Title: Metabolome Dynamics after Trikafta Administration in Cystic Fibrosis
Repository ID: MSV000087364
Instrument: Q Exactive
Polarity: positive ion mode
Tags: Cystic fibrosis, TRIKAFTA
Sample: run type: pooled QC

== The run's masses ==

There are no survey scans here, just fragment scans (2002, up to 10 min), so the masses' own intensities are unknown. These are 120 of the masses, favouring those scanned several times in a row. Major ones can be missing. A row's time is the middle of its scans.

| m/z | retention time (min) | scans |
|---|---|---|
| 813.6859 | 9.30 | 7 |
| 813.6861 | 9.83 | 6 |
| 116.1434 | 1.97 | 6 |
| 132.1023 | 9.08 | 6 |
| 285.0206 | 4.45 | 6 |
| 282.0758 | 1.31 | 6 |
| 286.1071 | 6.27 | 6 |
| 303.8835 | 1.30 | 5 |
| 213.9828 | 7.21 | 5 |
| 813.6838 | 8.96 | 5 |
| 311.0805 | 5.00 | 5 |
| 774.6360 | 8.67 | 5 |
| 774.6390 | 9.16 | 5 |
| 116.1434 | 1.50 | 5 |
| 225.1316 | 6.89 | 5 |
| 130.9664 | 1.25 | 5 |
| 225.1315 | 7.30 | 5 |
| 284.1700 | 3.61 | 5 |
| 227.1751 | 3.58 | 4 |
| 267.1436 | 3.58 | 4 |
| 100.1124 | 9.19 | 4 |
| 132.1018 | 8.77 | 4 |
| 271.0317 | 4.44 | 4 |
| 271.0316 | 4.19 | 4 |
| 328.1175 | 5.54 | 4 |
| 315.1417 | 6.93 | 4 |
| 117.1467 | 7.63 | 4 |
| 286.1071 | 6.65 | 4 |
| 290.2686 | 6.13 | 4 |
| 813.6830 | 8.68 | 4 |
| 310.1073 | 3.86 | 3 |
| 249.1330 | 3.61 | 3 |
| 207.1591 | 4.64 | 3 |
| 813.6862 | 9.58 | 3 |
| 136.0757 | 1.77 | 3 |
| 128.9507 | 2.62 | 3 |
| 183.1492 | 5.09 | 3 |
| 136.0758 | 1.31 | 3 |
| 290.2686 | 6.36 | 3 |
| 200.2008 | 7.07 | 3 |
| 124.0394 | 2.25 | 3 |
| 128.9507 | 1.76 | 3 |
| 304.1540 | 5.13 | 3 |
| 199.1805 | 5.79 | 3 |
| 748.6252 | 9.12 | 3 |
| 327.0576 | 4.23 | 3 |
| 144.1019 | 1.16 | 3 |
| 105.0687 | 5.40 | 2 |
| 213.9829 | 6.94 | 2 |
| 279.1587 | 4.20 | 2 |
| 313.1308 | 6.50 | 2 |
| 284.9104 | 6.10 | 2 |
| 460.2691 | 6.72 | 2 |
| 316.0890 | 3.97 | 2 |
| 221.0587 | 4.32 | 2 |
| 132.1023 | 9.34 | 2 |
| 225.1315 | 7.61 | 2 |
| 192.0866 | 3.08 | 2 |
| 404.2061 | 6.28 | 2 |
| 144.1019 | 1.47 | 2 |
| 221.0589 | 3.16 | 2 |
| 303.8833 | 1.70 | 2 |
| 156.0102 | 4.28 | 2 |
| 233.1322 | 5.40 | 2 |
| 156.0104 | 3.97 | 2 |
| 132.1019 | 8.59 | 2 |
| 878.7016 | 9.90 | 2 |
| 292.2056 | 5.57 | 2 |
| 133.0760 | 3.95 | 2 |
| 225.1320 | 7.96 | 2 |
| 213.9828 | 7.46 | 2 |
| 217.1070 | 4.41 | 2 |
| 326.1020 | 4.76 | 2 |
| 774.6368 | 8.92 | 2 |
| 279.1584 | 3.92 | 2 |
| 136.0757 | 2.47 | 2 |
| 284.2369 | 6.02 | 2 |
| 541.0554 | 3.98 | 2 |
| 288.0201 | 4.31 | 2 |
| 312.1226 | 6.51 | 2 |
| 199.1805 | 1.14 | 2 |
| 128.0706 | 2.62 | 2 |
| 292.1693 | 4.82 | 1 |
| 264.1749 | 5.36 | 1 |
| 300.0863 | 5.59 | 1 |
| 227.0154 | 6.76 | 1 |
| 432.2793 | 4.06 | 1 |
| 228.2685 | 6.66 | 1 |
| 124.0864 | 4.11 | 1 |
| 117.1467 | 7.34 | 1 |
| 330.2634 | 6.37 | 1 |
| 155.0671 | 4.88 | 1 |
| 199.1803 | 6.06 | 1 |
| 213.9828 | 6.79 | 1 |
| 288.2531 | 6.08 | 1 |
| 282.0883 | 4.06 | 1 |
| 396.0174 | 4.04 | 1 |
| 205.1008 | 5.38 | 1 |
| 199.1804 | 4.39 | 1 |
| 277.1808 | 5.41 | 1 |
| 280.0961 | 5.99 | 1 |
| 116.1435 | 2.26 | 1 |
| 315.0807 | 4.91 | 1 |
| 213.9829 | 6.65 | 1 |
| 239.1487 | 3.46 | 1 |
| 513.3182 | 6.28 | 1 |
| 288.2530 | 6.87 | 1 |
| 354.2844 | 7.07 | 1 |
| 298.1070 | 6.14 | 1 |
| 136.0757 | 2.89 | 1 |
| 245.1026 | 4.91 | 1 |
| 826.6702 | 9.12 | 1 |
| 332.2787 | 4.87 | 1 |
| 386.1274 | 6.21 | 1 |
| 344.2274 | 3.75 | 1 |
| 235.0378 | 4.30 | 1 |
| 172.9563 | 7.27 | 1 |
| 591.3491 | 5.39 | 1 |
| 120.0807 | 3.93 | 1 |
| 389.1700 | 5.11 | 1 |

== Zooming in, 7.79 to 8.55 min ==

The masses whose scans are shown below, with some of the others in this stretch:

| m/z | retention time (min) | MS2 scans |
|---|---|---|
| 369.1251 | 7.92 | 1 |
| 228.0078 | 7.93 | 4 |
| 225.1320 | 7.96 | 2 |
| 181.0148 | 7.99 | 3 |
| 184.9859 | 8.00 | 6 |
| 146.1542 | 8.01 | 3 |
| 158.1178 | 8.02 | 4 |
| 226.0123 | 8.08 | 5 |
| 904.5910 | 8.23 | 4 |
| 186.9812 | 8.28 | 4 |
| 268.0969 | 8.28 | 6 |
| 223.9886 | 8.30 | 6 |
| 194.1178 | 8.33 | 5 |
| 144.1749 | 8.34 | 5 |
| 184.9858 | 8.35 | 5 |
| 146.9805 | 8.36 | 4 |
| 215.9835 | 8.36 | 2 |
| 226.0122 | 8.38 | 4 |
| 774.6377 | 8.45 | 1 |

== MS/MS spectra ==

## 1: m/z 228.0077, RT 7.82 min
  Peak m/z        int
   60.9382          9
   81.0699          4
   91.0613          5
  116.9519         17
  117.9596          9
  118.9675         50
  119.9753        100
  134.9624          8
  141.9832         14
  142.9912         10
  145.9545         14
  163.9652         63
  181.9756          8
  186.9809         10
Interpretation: Reads as inorganic or metal-containing ion. Estimated probability 0.80.

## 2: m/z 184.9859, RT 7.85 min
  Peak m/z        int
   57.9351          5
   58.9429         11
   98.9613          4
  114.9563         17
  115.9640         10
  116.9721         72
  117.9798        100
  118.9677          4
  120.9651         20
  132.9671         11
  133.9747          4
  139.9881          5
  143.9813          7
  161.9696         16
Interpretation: Reads as inorganic or metal-containing ion. Estimated probability 0.80.

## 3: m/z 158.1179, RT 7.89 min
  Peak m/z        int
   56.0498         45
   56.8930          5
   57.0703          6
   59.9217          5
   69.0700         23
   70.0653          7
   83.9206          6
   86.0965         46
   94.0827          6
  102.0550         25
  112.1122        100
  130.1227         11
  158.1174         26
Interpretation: Likely formula C8H15NO2 ([M+H]+, ion C8H16NO2+). Estimated probability 0.86.
Annotated peaks: m/z 56.0498 C3H6N+ | m/z 57.0703 C4H9+ | m/z 69.0700 C5H9+ (loss of C3H7NO2) | m/z 70.0653 C4H8N+ (loss of C4H8O2) | m/z 86.0965 C5H12N+ (loss of C3H4O2) | m/z 102.0550 C4H8NO2+ (loss of C4H8) | m/z 112.1122 C7H14N+ (loss of CH2O2) | m/z 130.1227 C7H16NO+ (loss of CO) | m/z 158.1174 C8H16NO2+ (precursor)
Structure candidates for C8H15NO2 [M+H]+, most likely first: 2-(ethenylamino)-4-methylpentanoic acid, C=CNC(CC(C)C)C(=O)O, p=0.13 | 2-methyl-4-(2-methylpropyl)-1,3-oxazolidin-5-one, CC(C)CC1NC(C)OC1=O, p=0.04 | something else, p=0.83

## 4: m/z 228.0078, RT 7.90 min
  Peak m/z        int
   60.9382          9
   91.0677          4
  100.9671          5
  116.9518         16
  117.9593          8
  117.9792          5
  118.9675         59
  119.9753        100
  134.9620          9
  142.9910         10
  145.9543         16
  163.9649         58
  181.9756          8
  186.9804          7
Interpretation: Reads as inorganic or metal-containing ion. Estimated probability 0.80.

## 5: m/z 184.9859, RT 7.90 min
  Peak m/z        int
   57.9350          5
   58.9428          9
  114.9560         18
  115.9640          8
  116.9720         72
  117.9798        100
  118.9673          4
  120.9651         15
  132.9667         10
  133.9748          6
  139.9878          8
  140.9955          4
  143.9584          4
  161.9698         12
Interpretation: Reads as inorganic or metal-containing ion. Estimated probability 0.80.

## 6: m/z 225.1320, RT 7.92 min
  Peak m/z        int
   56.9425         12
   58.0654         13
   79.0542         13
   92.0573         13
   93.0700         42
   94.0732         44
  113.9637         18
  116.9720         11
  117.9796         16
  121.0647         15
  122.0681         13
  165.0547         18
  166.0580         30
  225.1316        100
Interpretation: Losses from the precursor: C3H9N to 166.0580. Small ions: 121.0647 C8H9O+, 93.0700 C7H9+, 79.0542 C6H7+, 58.0654 C3H8N+.

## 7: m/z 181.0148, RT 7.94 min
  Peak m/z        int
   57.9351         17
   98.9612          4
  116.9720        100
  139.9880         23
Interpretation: Reads as inorganic or metal-containing ion. Estimated probability 0.80.

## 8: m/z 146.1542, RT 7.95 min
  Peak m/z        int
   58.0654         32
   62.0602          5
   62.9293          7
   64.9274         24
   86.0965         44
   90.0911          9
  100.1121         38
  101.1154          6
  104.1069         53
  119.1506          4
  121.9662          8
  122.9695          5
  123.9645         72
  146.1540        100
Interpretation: Likely formula C8H19NO ([M+H]+, ion C8H20NO+). Estimated probability 0.86.
Annotated peaks: m/z 58.0654 C3H8N+ (loss of C5H12O) | m/z 62.0602 C2H8NO+ (loss of C6H12) | m/z 86.0965 C5H12N+ (loss of C3H8O) | m/z 90.0911 C4H12NO+ (loss of C4H8) | m/z 100.1121 C6H14N+ (loss of C2H6O) | m/z 104.1069 C5H14NO+ (loss of C3H6) | m/z 146.1540 C8H20NO+ (precursor)
Structure candidates for C8H19NO [M+H]+, most likely first: CCCC[N+](C)([O-])CCC (in silico), p=0.16 | N-ethyl-N-propylpropan-1-amine oxide, CCC[N+]([O-])(CC)CCC, p=0.07 | something else, p=0.77

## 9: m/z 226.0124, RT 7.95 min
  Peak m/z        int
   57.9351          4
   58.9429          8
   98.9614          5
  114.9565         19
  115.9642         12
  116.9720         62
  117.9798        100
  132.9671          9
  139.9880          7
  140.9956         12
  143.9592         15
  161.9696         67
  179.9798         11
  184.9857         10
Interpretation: Reads as inorganic or metal-containing ion. Estimated probability 0.80.

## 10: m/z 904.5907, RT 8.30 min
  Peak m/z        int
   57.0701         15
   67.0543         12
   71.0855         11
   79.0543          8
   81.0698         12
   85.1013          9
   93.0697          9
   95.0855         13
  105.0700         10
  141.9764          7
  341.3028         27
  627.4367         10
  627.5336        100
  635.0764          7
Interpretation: Lipid: PI 38:4 (C47H83O13P, [M+NH4]+).
Annotated peaks: m/z 57.0701 C4H9+ | m/z 67.0543 C5H7+ | m/z 71.0855 C5H11+ | m/z 79.0543 C6H7+ | m/z 81.0698 C6H9+ | m/z 85.1013 C6H13+ | m/z 93.0697 C7H9+ | m/z 95.0855 C7H11+ | m/z 105.0700 C8H9+ | m/z 141.9764 C4NO5+ | m/z 627.4367 C35H64O7P+ | m/z 627.5336 C41H71O4+

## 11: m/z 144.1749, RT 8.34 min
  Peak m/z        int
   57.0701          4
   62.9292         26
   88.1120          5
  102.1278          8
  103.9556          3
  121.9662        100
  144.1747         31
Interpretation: Best ion formula, uncertain: C9H22N+. Much of the strong signal is not assigned to this ion.

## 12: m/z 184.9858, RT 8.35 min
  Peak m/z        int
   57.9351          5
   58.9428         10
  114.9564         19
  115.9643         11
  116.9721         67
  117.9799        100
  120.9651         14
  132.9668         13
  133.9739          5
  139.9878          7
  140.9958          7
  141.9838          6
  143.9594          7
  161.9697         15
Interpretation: Reads as inorganic or metal-containing ion. Estimated probability 0.80.

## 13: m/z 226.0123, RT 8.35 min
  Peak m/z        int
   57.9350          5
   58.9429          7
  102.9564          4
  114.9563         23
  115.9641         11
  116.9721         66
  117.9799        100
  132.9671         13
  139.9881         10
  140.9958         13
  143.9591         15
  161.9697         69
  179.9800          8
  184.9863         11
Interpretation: Reads as inorganic or metal-containing ion. Estimated probability 0.80.

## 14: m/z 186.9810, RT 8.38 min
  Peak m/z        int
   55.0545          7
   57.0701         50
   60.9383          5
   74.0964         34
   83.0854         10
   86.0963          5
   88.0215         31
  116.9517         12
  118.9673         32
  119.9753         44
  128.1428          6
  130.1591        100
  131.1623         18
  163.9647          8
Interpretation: Unknown.

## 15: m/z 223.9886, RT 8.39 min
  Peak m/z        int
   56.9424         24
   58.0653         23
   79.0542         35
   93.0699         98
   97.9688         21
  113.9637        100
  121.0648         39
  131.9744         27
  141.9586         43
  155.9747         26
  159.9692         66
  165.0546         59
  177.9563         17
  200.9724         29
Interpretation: Reads as inorganic or metal-containing ion. Estimated probability 0.80.

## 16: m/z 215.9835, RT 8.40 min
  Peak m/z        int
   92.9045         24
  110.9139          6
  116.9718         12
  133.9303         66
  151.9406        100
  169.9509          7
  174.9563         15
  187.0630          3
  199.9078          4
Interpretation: Reads as inorganic or metal-containing ion. Estimated probability 0.80.

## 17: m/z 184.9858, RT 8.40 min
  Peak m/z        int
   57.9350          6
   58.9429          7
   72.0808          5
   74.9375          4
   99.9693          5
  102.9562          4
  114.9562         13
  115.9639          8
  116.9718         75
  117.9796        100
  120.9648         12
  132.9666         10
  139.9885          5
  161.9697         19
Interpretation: Reads as inorganic or metal-containing ion. Estimated probability 0.80.

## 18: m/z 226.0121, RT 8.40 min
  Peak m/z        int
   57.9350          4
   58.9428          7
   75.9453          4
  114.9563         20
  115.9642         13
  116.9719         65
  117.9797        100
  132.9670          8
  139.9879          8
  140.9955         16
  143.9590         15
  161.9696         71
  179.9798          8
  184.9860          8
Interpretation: Reads as inorganic or metal-containing ion. Estimated probability 0.80.

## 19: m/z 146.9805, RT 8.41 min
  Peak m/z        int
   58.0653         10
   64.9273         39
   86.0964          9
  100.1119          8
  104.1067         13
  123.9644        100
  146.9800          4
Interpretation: Not annotated.

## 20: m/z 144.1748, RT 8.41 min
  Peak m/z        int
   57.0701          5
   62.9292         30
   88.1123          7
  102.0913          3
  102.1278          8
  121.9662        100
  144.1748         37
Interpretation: Best ion formula, uncertain: C9H22N+. Much of the strong signal is not assigned to this ion.

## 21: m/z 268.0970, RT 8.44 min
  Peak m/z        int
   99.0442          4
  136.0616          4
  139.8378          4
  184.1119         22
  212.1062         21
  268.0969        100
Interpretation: Best ion formula, uncertain: C16H14NO3+. May be an in-source fragment. Estimated probability 0.61.
Annotated peaks: m/z 99.0442 C5H7O2+ | m/z 184.1119 C13H14N+ (loss of C3O3) | m/z 212.1062 C14H14NO+ (loss of C2O2) | m/z 268.0969 C16H14NO3+ (precursor)

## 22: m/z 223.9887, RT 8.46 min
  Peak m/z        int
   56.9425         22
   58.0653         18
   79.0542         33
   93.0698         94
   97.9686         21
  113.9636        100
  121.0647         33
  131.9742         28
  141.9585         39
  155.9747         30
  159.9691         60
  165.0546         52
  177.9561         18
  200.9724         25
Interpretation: Reads as inorganic or metal-containing ion. Estimated probability 0.80.

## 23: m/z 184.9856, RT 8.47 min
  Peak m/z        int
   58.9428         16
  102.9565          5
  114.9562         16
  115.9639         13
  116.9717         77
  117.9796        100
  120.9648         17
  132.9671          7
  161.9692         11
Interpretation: Reads as inorganic or metal-containing ion. Estimated probability 0.80.

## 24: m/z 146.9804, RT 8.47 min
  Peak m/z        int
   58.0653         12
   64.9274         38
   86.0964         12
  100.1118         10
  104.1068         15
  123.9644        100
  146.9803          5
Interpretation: Unassigned.

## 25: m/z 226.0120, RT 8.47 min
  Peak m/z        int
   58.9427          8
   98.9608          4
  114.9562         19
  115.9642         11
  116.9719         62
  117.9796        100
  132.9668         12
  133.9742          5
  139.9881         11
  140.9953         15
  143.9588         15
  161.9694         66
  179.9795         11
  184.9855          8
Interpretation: Reads as inorganic or metal-containing ion. Estimated probability 0.80.

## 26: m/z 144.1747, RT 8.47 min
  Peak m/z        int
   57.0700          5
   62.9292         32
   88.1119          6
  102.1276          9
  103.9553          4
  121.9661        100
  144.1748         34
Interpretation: Best ion formula, uncertain: C9H22N+. Much of the strong signal is not assigned to this ion.

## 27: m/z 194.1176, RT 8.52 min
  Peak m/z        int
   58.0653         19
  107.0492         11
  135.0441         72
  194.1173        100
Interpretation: [M]+ of C11H16NO2; best candidate, uncertain: (4-carboxyphenyl)methyl-trimethylazanium, C[N+](C)(C)Cc1ccc(C(=O)O)cc1. Estimated probability 0.58.
Annotated peaks: m/z 58.0653 C3H8N+ | m/z 107.0492 C7H7O+ (loss of C4H9NO) | m/z 135.0441 C8H7O2+ (loss of C3H9N) | m/z 194.1173 C11H16NO2+ (precursor)
Structure candidates for C11H16NO2 [M]+, most likely first: (4-carboxyphenyl)methyl-trimethylazanium, C[N+](C)(C)Cc1ccc(C(=O)O)cc1, p=0.58 | (3-carboxyphenyl)methyl-trimethylazanium, C[N+](C)(C)Cc1cccc(C(=O)O)c1, p=0.06 | something else, p=0.36

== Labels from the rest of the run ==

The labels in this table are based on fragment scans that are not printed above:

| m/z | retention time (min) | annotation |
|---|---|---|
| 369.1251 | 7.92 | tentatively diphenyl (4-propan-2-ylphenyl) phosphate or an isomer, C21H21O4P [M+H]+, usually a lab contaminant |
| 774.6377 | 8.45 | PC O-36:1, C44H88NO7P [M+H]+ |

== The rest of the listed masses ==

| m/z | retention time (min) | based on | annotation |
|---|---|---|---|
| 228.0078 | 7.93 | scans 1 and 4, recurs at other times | probably an inorganic or metal-containing ion (perhaps background, or a peak's tail) |
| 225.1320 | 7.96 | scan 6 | not assigned |
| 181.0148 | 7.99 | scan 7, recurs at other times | probably an inorganic or metal-containing ion (perhaps background, or a peak's tail) |
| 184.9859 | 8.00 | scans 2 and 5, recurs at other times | probably an inorganic or metal-containing ion (perhaps background, or a peak's tail) |
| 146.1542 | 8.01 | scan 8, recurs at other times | probably C8H19NO [M+H]+ (perhaps background, or a peak's tail) |
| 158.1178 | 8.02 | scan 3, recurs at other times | probably C8H15NO2 [M+H]+ (perhaps background, or a peak's tail) |
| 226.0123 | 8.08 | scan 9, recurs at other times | probably an inorganic or metal-containing ion (perhaps background, or a peak's tail) |
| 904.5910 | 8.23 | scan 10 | PI 38:4, C47H83O13P [M+NH4]+ |
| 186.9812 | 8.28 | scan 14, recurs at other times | not assigned (perhaps background, or a peak's tail) |
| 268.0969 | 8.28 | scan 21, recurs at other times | tentatively C16H14NO3+ (perhaps background, or a peak's tail) |
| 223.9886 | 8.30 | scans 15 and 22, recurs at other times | probably an inorganic or metal-containing ion (perhaps background, or a peak's tail) |
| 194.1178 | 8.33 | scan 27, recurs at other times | tentatively (4-carboxyphenyl)methyl-trimethylazanium, C11H16NO2 [M]+, usually a lab contaminant (perhaps background, or a peak's tail) |
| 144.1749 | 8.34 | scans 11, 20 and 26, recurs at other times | tentatively C9H22N+ (the spectrum may be mixed) (perhaps background, or a peak's tail) |
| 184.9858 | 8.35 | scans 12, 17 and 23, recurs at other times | probably an inorganic or metal-containing ion (perhaps background, or a peak's tail) |
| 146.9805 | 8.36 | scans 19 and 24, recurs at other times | not assigned (perhaps background, or a peak's tail) |
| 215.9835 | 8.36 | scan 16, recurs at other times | probably an inorganic or metal-containing ion (perhaps background, or a peak's tail) |
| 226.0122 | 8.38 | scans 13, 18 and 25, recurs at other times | probably an inorganic or metal-containing ion (perhaps background, or a peak's tail) |